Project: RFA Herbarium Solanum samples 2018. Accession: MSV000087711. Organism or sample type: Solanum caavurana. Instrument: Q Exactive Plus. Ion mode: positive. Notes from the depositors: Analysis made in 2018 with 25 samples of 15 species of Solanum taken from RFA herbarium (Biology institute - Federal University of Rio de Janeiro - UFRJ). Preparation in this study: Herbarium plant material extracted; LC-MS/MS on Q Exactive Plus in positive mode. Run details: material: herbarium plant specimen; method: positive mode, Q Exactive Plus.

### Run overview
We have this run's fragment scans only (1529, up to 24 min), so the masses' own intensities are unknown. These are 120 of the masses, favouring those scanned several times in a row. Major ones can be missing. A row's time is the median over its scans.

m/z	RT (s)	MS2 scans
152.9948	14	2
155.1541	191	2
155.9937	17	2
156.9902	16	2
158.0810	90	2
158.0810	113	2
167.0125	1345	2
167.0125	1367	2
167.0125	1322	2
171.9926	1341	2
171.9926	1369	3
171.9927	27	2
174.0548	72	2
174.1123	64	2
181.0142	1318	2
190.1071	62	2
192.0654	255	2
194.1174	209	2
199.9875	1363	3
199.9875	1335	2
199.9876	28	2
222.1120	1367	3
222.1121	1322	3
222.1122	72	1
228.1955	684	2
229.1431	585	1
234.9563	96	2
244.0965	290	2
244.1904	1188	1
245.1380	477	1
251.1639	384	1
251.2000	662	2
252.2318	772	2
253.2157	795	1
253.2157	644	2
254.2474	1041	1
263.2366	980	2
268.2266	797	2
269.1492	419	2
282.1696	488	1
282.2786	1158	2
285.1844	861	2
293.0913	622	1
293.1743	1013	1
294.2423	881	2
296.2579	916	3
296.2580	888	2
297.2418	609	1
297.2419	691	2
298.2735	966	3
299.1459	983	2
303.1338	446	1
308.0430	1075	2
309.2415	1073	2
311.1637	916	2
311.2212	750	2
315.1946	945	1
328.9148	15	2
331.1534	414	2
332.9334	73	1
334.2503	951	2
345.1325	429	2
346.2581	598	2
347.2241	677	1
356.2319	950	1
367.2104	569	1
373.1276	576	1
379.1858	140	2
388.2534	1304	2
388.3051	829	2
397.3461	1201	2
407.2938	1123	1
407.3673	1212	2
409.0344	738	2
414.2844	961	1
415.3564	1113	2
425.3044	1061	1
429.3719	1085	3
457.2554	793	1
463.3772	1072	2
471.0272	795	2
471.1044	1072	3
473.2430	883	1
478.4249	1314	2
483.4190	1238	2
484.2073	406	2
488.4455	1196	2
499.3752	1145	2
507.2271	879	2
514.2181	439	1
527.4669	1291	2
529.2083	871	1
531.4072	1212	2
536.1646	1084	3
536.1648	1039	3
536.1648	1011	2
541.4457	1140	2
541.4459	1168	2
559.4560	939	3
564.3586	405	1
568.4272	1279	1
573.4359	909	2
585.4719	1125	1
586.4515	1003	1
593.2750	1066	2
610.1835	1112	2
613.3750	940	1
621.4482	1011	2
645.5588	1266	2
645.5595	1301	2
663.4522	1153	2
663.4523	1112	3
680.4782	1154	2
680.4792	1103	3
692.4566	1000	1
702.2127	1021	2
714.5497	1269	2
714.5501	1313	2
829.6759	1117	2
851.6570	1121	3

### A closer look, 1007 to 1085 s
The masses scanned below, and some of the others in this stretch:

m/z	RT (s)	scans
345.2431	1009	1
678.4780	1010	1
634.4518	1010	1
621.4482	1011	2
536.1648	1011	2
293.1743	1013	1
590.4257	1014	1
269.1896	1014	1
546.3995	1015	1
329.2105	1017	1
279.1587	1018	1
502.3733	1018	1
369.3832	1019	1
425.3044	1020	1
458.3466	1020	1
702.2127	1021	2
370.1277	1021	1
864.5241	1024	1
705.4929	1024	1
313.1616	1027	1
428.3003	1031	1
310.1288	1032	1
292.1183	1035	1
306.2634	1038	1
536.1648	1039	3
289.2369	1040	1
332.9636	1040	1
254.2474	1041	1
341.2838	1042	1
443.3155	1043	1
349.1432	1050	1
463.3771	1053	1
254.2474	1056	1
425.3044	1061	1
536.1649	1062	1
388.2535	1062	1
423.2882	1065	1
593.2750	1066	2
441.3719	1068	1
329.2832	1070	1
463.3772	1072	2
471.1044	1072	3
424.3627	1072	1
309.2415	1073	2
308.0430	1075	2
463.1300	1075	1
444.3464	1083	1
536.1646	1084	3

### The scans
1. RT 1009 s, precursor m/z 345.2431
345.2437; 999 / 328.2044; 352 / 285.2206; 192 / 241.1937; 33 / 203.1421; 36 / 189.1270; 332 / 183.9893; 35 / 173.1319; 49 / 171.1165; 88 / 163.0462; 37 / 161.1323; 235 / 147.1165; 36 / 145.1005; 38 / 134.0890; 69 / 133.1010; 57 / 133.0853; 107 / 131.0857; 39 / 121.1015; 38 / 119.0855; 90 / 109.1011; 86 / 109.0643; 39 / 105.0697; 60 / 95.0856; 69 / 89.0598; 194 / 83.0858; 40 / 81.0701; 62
Fragments with one fitting formula: 173.1319 C13H17+, 171.1165 C13H15+, 161.1323 C12H17+, 147.1165 C11H15+, 133.1010 C10H13+, 133.0853 C6H13O3+, 131.0857 C10H11+, 121.1015 C9H13+, 119.0855 C9H11+, 109.1011 C8H13+, 109.0643 C7H9O+, 105.0697 C8H9+, 95.0856 C7H11+, 89.0598 C4H9O2+, 83.0858 C6H11+, 81.0701 C6H9+. Commonly read as 133.0853 (polyethylene glycol unit), 89.0598 (polyethylene glycol unit), though other structures fit. Formula candidates: C19H34FO4+, score 0.19. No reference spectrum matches.

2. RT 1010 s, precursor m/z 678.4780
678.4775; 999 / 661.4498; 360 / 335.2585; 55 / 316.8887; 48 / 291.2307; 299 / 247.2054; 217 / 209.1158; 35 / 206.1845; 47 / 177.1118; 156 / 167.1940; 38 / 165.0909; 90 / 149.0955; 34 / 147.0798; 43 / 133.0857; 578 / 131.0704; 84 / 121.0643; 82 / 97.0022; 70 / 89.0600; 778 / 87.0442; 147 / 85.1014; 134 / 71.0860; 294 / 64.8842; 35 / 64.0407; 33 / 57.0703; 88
Likely formula C35H64O11 ([M+NH4]+, ion C35H68NO11+).
Peak formulas, by exact mass: 57.0703 C4H9+; 71.0860 C5H11+; 85.1014 C6H13+; 87.0442 C4H7O2+; 89.0600 C4H9O2+; 121.0643 C8H9O+; 131.0704 C6H11O3+; 133.0857 C6H13O3+; 147.0798 C10H11O+; 149.0955 C10H13O+; 165.0909 C10H13O2+; 177.1118 C8H17O4+; 247.2054 C17H27O+; 291.2307 C19H31O2+; 335.2585 C21H35O3+; 661.4498 C35H65O11+ (NH3 lost); 678.4775 C35H68NO11+ precursor
Candidates for C35H64O11 [M+NH4]+, with the chance of each: CCCCCCCCCc1ccc(OCCOCCOCCOCCOCCOCCOCCOCCOCCOCCO)cc1, p=0.29; CCCCCCC(C)(C)c1ccc(OCCOCCOCCOCCOCCOCCOCCOCCOCCOCCO)cc1, p=0.14; CC(C)C(C)CC(C)(C)c1ccc(OCCOCCOCCOCCOCCOCCOCCOCCOCCOCCO)cc1, p=0.06; CC(C)CCCCCCc1ccc(OCCOCCOCCOCCOCCOCCOCCOCCOCCOCCO)cc1, p=0.03; none of these, p=0.48

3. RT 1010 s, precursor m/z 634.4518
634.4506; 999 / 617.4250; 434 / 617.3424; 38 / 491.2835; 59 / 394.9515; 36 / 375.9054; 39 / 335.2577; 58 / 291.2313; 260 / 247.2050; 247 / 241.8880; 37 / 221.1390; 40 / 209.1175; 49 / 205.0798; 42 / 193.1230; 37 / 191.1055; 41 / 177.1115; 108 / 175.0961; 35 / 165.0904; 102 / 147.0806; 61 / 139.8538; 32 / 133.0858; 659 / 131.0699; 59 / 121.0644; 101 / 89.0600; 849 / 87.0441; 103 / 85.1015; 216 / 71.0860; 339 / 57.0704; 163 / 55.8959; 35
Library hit: Nonoxynol-9; C33H60O10; [M+NH4]+; CCCCCCCCCc1ccc(OCCOCCOCCOCCOCCOCCOCCOCCOCCO)cc1.
Peak formulas, by exact mass: 57.0704 C4H9+ from *CCCC; 71.0860 C5H11+ from *CCCCC; 85.1015 C6H13+ from *CCCCCC; 87.0441 C4H7O2+; 89.0600 C4H9O2+ from *CCOCCO; 121.0644 C8H9O+; 131.0699 C6H11O3+; 133.0858 C6H13O3+ from *CCOCCOCCO; 147.0806 C10H11O+; 165.0904 C10H13O2+; 175.0961 C8H15O4+; 177.1115 C8H17O4+ from *CCOCCOCCOCCO; 193.1230 C12H17O2+; 209.1175 C12H17O3+; 221.1390 C10H21O5+ from *CCOCCOCCOCCOCCO; 247.2050 C17H27O+ from *CCOc1ccc(CCCCCCCCC)cc1; 291.2313 C19H31O2+ from *CCOCCOc1ccc(CCCCCCCCC)cc1; 335.2577 C21H35O3+ from *CCOCCOCCOc1ccc(CCCCCCCCC)cc1; 491.2835 C24H43O10+ from *c1ccc(OCCOCCOCCOCCOCCOCCOCCOCCOCCO)cc1; 617.4250 C33H61O10+ (NH3 lost); 634.4506 C33H64NO10+ precursor

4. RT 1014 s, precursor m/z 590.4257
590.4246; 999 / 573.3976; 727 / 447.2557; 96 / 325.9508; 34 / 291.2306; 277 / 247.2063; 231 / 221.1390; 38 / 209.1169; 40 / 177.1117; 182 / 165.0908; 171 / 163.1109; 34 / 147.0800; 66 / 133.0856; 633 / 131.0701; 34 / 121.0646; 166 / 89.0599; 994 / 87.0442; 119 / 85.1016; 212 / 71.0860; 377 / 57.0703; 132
Tentatively CCCCCCCCCc1ccc(OCCOCCOCCOCCOCCOCCOCCOCCO)cc1 or a related isomer (C31H56O9, [M+NH4]+).
Peak formulas, by exact mass: 57.0703 C4H9+; 71.0860 C5H11+; 85.1016 C6H13+; 87.0442 C4H7O2+; 121.0646 C8H9O+; 147.0800 C10H11O+; 165.0908 C10H13O2+; 209.1169 C12H17O3+; 247.2063 C17H27O+; 291.2306 C19H31O2+; 573.3976 C31H57O9+ (NH3 lost); 590.4246 C31H60NO9+ precursor
Candidates for C31H56O9 [M+NH4]+, with the chance of each: CCCCCCCCCc1ccc(OCCOCCOCCOCCOCCOCCOCCOCCO)cc1, p=0.42; CCCCCCC(C)(C)c1ccc(OCCOCCOCCOCCOCCOCCOCCOCCO)cc1, p=0.07; CCC(C)CCC(CC)c1ccc(OCCOCCOCCOCCOCCOCCOCCOCCO)cc1, p=0.03; none of these, p=0.48

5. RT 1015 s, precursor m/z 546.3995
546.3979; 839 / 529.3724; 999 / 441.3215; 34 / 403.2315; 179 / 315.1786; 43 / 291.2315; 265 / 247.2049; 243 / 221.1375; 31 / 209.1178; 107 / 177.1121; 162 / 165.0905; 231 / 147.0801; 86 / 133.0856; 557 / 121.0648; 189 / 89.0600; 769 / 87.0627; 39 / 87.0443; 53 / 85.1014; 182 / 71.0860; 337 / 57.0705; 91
Tentatively CCCCCCCCCc1ccc(OCCOCCOCCOCCOCCOCCOCCO)cc1 (C29H52O8, [M+NH4]+).
Peak formulas, by exact mass: 57.0705 C4H9+; 71.0860 C5H11+; 85.1014 C6H13+; 87.0443 C4H7O2+; 121.0648 C8H9O+; 147.0801 C10H11O+; 165.0905 C10H13O2+; 209.1178 C12H17O3+; 247.2049 C17H27O+; 291.2315 C19H31O2+; 403.2315 C20H35O8+ (C9H21N lost); 529.3724 C29H53O8+ (NH3 lost); 546.3979 C29H56NO8+ precursor
Candidates for C29H52O8 [M+NH4]+, with the chance of each: CCCCCCCCCc1ccc(OCCOCCOCCOCCOCCOCCOCCO)cc1, p=0.55; CCCCCCC(C)(C)c1ccc(OCCOCCOCCOCCOCCOCCOCCO)cc1, p=0.09; CCC(C)CCC(CC)c1ccc(OCCOCCOCCOCCOCCOCCOCCO)cc1, p=0.04; none of these, p=0.32

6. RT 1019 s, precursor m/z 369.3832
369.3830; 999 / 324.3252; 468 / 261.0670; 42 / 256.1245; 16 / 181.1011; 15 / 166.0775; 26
Likely formula C23H48N2O ([M+H]+, ion C23H49N2O+).
Peak formulas, by exact mass: 324.3252 C21H42NO+ (C2H7N lost); 369.3830 C23H49N2O+ precursor
Candidates for C23H48N2O [M+H]+, with the chance of each: Stearamidopropyl dimethylamine, CCCCCCCCCCCCCCCCCC(=O)NCCCN(C)C, p=0.42; N-[3-(dimethylamino)propyl]-16-methylheptadecanamide, CC(C)CCCCCCCCCCCCCCC(=O)NCCCN(C)C, p=0.10; none of these, p=0.48

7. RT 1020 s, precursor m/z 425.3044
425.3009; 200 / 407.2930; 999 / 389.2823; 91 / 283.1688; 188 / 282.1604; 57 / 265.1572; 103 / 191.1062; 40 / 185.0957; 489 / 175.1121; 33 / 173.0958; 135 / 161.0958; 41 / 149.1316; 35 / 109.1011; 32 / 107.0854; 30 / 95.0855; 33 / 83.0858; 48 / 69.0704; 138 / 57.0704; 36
Ion formula probably C28H41O3+. This ion alone may not settle the call.
Peak formulas, by exact mass: 69.0704 C5H9+; 83.0858 C6H11+; 161.0958 C11H13O+; 173.0958 C12H13O+; 185.0957 C13H13O+; 283.1688 C19H23O2+ (C9H18O lost); 407.2930 C28H39O2+ (H2O lost); 425.3009 C28H41O3+ precursor

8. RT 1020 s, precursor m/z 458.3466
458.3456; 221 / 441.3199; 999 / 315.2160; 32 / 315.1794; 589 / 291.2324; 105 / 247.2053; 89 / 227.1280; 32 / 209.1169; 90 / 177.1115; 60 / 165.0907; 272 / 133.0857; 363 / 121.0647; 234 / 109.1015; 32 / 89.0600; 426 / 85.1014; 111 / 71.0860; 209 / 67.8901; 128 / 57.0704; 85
Tentatively CCCCCCC(C)(C)c1ccc(OCCOCCOCCOCCOCCO)cc1 or a related isomer (C25H44O6, [M+NH4]+).
Peak formulas, by exact mass: 57.0704 C4H9+; 71.0860 C5H11+; 85.1014 C6H13+; 121.0647 C8H9O+; 165.0907 C10H13O2+; 209.1169 C12H17O3+; 247.2053 C17H27O+; 315.1794 C16H27O6+ (C9H21N lost); 441.3199 C25H45O6+ (NH3 lost); 458.3456 C25H48NO6+ precursor
Candidates for C25H44O6 [M+NH4]+, with the chance of each: CCCCCCC(C)(C)c1ccc(OCCOCCOCCOCCOCCO)cc1, p=0.40; CCCCCCCCCc1ccc(OCCOCCOCCOCCOCCO)cc1, p=0.12; CCC(C)CCC(CC)c1ccc(OCCOCCOCCOCCOCCO)cc1, p=0.03; none of these, p=0.45

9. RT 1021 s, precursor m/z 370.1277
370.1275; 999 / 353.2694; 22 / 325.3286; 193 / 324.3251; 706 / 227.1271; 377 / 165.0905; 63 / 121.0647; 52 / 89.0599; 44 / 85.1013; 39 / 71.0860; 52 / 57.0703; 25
Fragments with one fitting formula: 121.0647 C8H9O+, 89.0599 C4H9O2+, 85.1013 C6H13+. Formula: undetermined. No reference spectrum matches.

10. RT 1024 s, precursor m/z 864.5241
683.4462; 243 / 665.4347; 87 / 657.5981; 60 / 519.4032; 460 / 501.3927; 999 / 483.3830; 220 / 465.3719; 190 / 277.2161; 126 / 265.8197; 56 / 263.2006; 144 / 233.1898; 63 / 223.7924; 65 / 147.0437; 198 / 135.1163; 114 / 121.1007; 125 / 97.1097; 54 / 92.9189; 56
Fragments with one fitting formula: 135.1163 C10H15+, 121.1007 C9H13+. Formula: undetermined. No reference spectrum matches.

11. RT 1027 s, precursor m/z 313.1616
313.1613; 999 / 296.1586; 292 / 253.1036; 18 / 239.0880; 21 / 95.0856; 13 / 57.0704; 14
Ion formula probably C20H25OS+.
Peak formulas, by exact mass: 57.0704 C4H9+; 95.0856 C7H11+; 239.0880 C16H15S+ (C4H10O lost); 253.1036 C17H17S+ (C3H8O lost); 296.1586 C20H24S+•; 313.1613 C20H25OS+ precursor

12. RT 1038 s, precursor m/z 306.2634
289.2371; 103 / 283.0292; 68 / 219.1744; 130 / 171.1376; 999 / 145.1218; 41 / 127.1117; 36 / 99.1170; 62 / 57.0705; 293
Likely formula C16H32O4 ([M+NH4]+, ion C16H36NO4+). Some main peaks are unassigned, so the spectrum may be mixed.

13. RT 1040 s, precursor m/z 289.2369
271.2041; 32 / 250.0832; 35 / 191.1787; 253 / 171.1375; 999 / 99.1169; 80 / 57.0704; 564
Elutes with scan 12, and the two masses fit one molecule, C16H32O4, as [M+NH4]+ there and [M+H]+ here. Tentatively 2-(2-butoxyethoxy)ethyl 2-ethylhexanoate, CCCCOCCOCCOC(=O)C(CC)CCCC (C16H32O4, [M+H]+).
Peak formulas, by exact mass: 57.0704 C4H9+; 99.1169 C7H15+ (C9H18O4 lost); 171.1375 C10H19O2+ (C6H14O2 lost); 191.1787 C14H23+
Candidates for C16H32O4 [M+H]+, with the chance of each: 2-(2-butoxyethoxy)ethyl 2-ethylhexanoate, CCCCOCCOCCOC(=O)C(CC)CCCC, p=0.51; none of these, p=0.49

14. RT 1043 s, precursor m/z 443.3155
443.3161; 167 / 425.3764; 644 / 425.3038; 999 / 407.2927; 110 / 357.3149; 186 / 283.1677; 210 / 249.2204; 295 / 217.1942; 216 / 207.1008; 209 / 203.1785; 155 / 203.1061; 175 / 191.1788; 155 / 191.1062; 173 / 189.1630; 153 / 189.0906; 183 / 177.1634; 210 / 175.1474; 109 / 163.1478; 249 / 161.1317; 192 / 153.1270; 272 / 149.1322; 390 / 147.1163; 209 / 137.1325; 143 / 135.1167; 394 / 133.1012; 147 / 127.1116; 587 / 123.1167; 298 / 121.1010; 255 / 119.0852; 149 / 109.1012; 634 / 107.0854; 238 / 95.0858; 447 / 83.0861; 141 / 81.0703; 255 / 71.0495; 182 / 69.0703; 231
Ion formula probably C28H43O4+.
Peak formulas, by exact mass: 69.0703 C5H9+; 71.0495 C4H7O+; 81.0703 C6H9+; 83.0861 C6H11+; 95.0858 C7H11+; 107.0854 C8H11+; 109.1012 C8H13+; 119.0852 C9H11+; 121.1010 C9H13+; 123.1167 C9H15+; 127.1116 C8H15O+; 133.1012 C10H13+; 135.1167 C10H15+; 137.1325 C10H17+; 147.1163 C11H15+; 149.1322 C11H17+; 153.1270 C10H17O+; 161.1317 C12H17+; 163.1478 C12H19+; 175.1474 C13H19+; 177.1634 C13H21+; 189.0906 C12H13O2+; 189.1630 C14H21+; 191.1062 C12H15O2+; 191.1788 C14H23+; 203.1061 C13H15O2+; 203.1785 C15H23+; 207.1008 C12H15O3+; 217.1942 C16H25+; 249.2204 C17H29O+ (C11H14O3 lost); 357.3149 C25H41O+ (C3H2O3 lost); 425.3038 C28H41O3+ (H2O lost); 443.3161 C28H43O4+ precursor

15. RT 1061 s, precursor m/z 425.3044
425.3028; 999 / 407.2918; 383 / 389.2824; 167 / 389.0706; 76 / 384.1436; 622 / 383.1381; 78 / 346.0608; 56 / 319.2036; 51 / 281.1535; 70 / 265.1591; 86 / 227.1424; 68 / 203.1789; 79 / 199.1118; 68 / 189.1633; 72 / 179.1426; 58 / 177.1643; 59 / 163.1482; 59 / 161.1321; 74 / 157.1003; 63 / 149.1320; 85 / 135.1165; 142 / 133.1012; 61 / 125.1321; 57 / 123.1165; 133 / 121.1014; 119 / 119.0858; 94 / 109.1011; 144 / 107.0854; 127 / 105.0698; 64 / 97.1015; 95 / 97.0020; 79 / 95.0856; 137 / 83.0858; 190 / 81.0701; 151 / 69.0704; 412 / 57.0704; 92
Ion formula probably C28H41O3+.
Peak formulas, by exact mass: 57.0704 C4H9+; 69.0704 C5H9+; 81.0701 C6H9+; 83.0858 C6H11+; 95.0856 C7H11+; 97.1015 C7H13+; 105.0698 C8H9+; 107.0854 C8H11+; 109.1011 C8H13+; 119.0858 C9H11+; 121.1014 C9H13+; 123.1165 C9H15+; 125.1321 C9H17+; 133.1012 C10H13+; 135.1165 C10H15+; 149.1320 C11H17+; 157.1003 C12H13+; 161.1321 C12H17+; 163.1482 C12H19+; 177.1643 C13H21+; 179.1426 C12H19O+; 189.1633 C14H21+; 199.1118 C14H15O+; 203.1789 C15H23+; 227.1424 C16H19O+ (C12H22O2 lost); 265.1591 C19H21O+ (C9H20O2 lost); 281.1535 C19H21O2+ (C9H20O lost); 389.2824 C28H37O+ (2 H2O lost); 425.3028 C28H41O3+ precursor

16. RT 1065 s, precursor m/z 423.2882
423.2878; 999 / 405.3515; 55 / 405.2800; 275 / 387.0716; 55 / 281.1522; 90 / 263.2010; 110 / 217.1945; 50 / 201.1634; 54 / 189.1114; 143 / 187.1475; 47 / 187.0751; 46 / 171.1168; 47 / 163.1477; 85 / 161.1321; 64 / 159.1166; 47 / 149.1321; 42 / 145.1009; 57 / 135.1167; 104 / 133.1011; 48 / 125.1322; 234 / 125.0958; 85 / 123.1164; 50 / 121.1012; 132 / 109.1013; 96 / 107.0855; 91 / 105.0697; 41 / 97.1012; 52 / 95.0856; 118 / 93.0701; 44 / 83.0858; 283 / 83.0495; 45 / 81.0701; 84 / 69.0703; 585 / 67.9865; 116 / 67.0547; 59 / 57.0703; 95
Ion formula probably C28H39O3+.
Peak formulas, by exact mass: 57.0703 C4H9+; 67.0547 C5H7+; 69.0703 C5H9+; 81.0701 C6H9+; 83.0495 C5H7O+; 83.0858 C6H11+; 93.0701 C7H9+; 95.0856 C7H11+; 97.1012 C7H13+; 105.0697 C8H9+; 107.0855 C8H11+; 109.1013 C8H13+; 121.1012 C9H13+; 123.1164 C9H15+; 125.0958 C8H13O+; 125.1322 C9H17+; 133.1011 C10H13+; 135.1167 C10H15+; 145.1009 C11H13+; 149.1321 C11H17+; 159.1166 C12H15+; 161.1321 C12H17+; 163.1477 C12H19+; 171.1168 C13H15+; 187.0751 C12H11O2+; 187.1475 C14H19+; 201.1634 C15H21+; 217.1945 C16H25+; 263.2010 C17H27O2+ (C11H12O lost); 423.2878 C28H39O3+ precursor

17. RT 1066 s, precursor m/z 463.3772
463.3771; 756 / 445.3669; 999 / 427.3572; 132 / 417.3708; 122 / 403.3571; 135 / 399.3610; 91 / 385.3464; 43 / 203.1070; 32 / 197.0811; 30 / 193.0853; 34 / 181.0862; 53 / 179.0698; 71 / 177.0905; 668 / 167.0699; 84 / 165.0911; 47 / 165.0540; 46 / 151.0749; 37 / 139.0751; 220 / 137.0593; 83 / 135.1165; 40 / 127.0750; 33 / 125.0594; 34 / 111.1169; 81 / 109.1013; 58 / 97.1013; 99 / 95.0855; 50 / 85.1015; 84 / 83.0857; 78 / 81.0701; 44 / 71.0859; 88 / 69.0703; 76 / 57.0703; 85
Ion formula C29H51O4+; adduct and structure open.
Peak formulas, by exact mass: 57.0703 C4H9+; 69.0703 C5H9+; 71.0859 C5H11+; 81.0701 C6H9+; 83.0857 C6H11+; 85.1015 C6H13+; 95.0855 C7H11+; 97.1013 C7H13+; 109.1013 C8H13+; 111.1169 C8H15+; 135.1165 C10H15+; 137.0593 C8H9O2+; 139.0751 C8H11O2+; 165.0540 C9H9O3+; 165.0911 C10H13O2+; 167.0699 C9H11O3+; 177.0905 C11H13O2+; 179.0698 C10H11O3+; 181.0862 C10H13O3+; 385.3464 C27H45O+ (C2H6O3 lost); 399.3610 C28H47O+ (CH2O2 + H2O lost); 403.3571 C27H47O2+ (C2H4O2 lost); 427.3572 C29H47O2+ (2 H2O lost); 445.3669 C29H49O3+ (H2O lost); 463.3771 C29H51O4+ precursor

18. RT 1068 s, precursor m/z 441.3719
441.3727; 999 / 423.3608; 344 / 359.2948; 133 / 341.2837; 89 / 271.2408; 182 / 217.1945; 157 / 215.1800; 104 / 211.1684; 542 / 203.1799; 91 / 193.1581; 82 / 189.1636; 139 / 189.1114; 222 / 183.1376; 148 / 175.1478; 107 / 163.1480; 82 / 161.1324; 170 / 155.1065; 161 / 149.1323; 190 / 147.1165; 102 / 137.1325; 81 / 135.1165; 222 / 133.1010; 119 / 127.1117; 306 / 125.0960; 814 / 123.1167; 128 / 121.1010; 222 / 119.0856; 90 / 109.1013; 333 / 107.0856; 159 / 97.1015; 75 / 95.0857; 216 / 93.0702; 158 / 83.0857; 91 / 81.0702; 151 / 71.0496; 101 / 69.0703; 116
Ion formula C30H49O2+; adduct and structure open. Likely class: Prenol lipids.
Peak formulas, by exact mass: 69.0703 C5H9+; 71.0496 C4H7O+; 81.0702 C6H9+; 83.0857 C6H11+; 93.0702 C7H9+; 95.0857 C7H11+; 97.1015 C7H13+; 107.0856 C8H11+; 109.1013 C8H13+; 119.0856 C9H11+; 121.1010 C9H13+; 123.1167 C9H15+; 125.0960 C8H13O+; 127.1117 C8H15O+; 133.1010 C10H13+; 135.1165 C10H15+; 137.1325 C10H17+; 147.1165 C11H15+; 149.1323 C11H17+; 155.1065 C9H15O2+; 161.1324 C12H17+; 163.1480 C12H19+; 175.1478 C13H19+; 183.1376 C11H19O2+; 189.1636 C14H21+; 193.1581 C13H21O+; 203.1799 C15H23+; 211.1684 C13H23O2+; 215.1800 C16H23+; 217.1945 C16H25+; 271.2408 C20H31+ (C10H18O2 lost); 341.2837 C24H37O+ (C6H12O lost); 359.2948 C24H39O2+ (C6H10 lost); 423.3608 C30H47O+ (H2O lost); 441.3727 C30H49O2+ precursor

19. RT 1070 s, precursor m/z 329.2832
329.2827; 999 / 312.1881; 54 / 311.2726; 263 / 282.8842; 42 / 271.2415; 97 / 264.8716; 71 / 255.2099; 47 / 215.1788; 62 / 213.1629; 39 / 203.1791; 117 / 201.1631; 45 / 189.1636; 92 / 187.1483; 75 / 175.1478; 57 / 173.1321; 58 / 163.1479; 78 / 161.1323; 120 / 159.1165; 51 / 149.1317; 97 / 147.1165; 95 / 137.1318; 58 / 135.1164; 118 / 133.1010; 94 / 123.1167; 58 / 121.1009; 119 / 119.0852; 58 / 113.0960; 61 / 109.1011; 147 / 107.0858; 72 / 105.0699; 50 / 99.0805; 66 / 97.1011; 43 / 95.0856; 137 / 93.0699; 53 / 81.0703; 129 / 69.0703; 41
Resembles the [M+H-H2O]+ spectrum of 24(S)-hydroxycholesterol (CC(C)C(O)CCC(C)C1CCC2C3CC=C4CC(O)CCC4(C)C3CCC12C, m/z 385.3465); the precursor differs by -C4H8. That gives C23H37O+. The scaffold is a hypothesis.
Peak formulas, by exact mass: 69.0703 C5H9+; 81.0703 C6H9+; 93.0699 C7H9+; 95.0856 C7H11+; 97.1011 C7H13+; 99.0805 C6H11O+; 105.0699 C8H9+; 107.0858 C8H11+; 109.1011 C8H13+; 119.0852 C9H11+; 121.1009 C9H13+; 123.1167 C9H15+; 133.1010 C10H13+ (C13H24O lost); 135.1164 C10H15+ (C13H22O lost); 137.1318 C10H17+ (C13H20O lost); 147.1165 C11H15+ (C12H22O lost); 149.1317 C11H17+ (C12H20O lost); 159.1165 C12H15+ (C11H22O lost); 161.1323 C12H17+ (C11H20O lost); 163.1479 C12H19+ (C11H18O lost); 173.1321 C13H17+ (C10H20O lost); 175.1478 C13H19+ (C10H18O lost); 187.1483 C14H19+ (C9H18O lost); 189.1636 C14H21+ (C9H16O lost); 201.1631 C15H21+ (C8H16O lost); 203.1791 C15H23+ (C8H14O lost); 213.1629 C16H21+ (C7H16O lost); 215.1788 C16H23+ (C7H14O lost); 255.2099 C19H27+ (C4H10O lost); 311.2726 C23H35+ (H2O lost); 329.2827 C23H37O+ precursor

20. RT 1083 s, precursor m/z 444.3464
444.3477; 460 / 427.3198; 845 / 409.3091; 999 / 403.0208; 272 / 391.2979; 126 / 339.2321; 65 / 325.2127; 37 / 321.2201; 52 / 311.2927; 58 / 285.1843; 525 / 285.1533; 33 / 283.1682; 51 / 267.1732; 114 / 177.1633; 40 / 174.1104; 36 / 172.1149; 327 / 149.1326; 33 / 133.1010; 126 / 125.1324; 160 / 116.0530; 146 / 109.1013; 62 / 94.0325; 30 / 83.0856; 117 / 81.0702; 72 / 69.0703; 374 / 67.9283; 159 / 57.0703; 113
Likely formula C28H42O3 ([M+NH4]+, ion C28H46NO3+).
Peak formulas, by exact mass: 57.0703 C4H9+; 69.0703 C5H9+; 81.0702 C6H9+; 83.0856 C6H11+; 109.1013 C8H13+; 125.1324 C9H17+; 133.1010 C10H13+; 285.1843 C19H25O2+ (C9H21NO lost); 409.3091 C28H41O2+ (H2O + NH3 lost); 427.3198 C28H43O3+ (NH3 lost); 444.3477 C28H46NO3+ precursor
Candidates for C28H42O3 [M+NH4]+, with the chance of each: (14alpha,22e)-14-hydroxyergosta-7,22-diene-3,6-dione, CC(C)C(C)C=CC(C)C1CCC2(O)C3=CC(=O)C4CC(=O)CCC4(C)C3CCC12C, p=0.10; none of these, p=0.90

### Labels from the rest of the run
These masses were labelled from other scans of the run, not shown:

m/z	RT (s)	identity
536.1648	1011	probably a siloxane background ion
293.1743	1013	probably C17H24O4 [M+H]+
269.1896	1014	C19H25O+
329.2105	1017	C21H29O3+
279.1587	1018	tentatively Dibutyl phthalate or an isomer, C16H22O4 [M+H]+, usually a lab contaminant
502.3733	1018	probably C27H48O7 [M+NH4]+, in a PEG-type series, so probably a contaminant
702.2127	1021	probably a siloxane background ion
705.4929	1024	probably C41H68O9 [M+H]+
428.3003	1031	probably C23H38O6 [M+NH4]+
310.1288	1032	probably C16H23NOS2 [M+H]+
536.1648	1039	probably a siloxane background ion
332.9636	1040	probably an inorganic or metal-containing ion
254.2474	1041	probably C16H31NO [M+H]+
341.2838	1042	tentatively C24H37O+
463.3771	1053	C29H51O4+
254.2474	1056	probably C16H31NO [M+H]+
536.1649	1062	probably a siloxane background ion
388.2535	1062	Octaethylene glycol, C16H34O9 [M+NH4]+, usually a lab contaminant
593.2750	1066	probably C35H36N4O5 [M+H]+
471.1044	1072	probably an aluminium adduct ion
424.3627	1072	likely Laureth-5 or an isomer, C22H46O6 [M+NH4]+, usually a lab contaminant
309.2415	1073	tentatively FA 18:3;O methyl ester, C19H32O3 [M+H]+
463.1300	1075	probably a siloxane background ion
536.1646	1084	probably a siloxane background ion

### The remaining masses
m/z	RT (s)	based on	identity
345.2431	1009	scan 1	unassigned
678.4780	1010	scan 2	probably C35H64O11 [M+NH4]+, in a PEG-type series, so probably a contaminant
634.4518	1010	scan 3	putatively Nonoxynol-9, C33H60O10 [M+NH4]+, usually a lab contaminant
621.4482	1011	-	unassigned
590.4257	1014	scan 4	tentatively CCCCCCCCCc1ccc(OCCOCCOCCOCCOCCOCCOCCOCCO)cc1 or an isomer, C31H56O9 [M+NH4]+, usually a lab contaminant
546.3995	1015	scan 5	tentatively CCCCCCCCCc1ccc(OCCOCCOCCOCCOCCOCCOCCO)cc1, C29H52O8 [M+NH4]+, usually a lab contaminant
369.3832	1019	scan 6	probably C23H48N2O [M+H]+
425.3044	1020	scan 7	tentatively C28H41O3+
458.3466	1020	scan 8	tentatively CCCCCCC(C)(C)c1ccc(OCCOCCOCCOCCOCCO)cc1 or an isomer, C25H44O6 [M+NH4]+, usually a lab contaminant
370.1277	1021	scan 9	unassigned
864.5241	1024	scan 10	unassigned
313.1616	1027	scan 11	tentatively C20H25OS+
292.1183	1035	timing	probably [M+H-H2O]+ of the molecule that gives 310.1288 (C16H23NOS2)
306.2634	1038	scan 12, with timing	probably [M+NH4]+ of the molecule that gives 289.2369 (tentatively 2-(2-butoxyethoxy)ethyl 2-ethylhexanoate), usually a lab contaminant
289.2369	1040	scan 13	tentatively 2-(2-butoxyethoxy)ethyl 2-ethylhexanoate, C16H32O4 [M+H]+, usually a lab contaminant
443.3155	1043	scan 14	tentatively C28H43O4+
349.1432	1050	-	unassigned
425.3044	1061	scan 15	tentatively C28H41O3+
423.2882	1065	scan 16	tentatively C28H39O3+
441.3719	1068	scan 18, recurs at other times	C30H49O2+ (perhaps background, or a peak's tail)
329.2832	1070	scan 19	C23H37O+
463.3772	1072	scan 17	C29H51O4+
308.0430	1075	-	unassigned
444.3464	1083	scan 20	probably C28H42O3 [M+NH4]+

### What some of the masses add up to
- At 1032 s, 2 masses probably come from one molecule, C16H23NOS2: 310.1288 [M+H]+ and 292.1183 [M+H-H2O]+.
- At 1040 s, 2 masses probably come from one molecule, tentatively 2-(2-butoxyethoxy)ethyl 2-ethylhexanoate (C16H32O4), usually a lab contaminant: 289.2369 [M+H]+ and 306.2634 [M+NH4]+.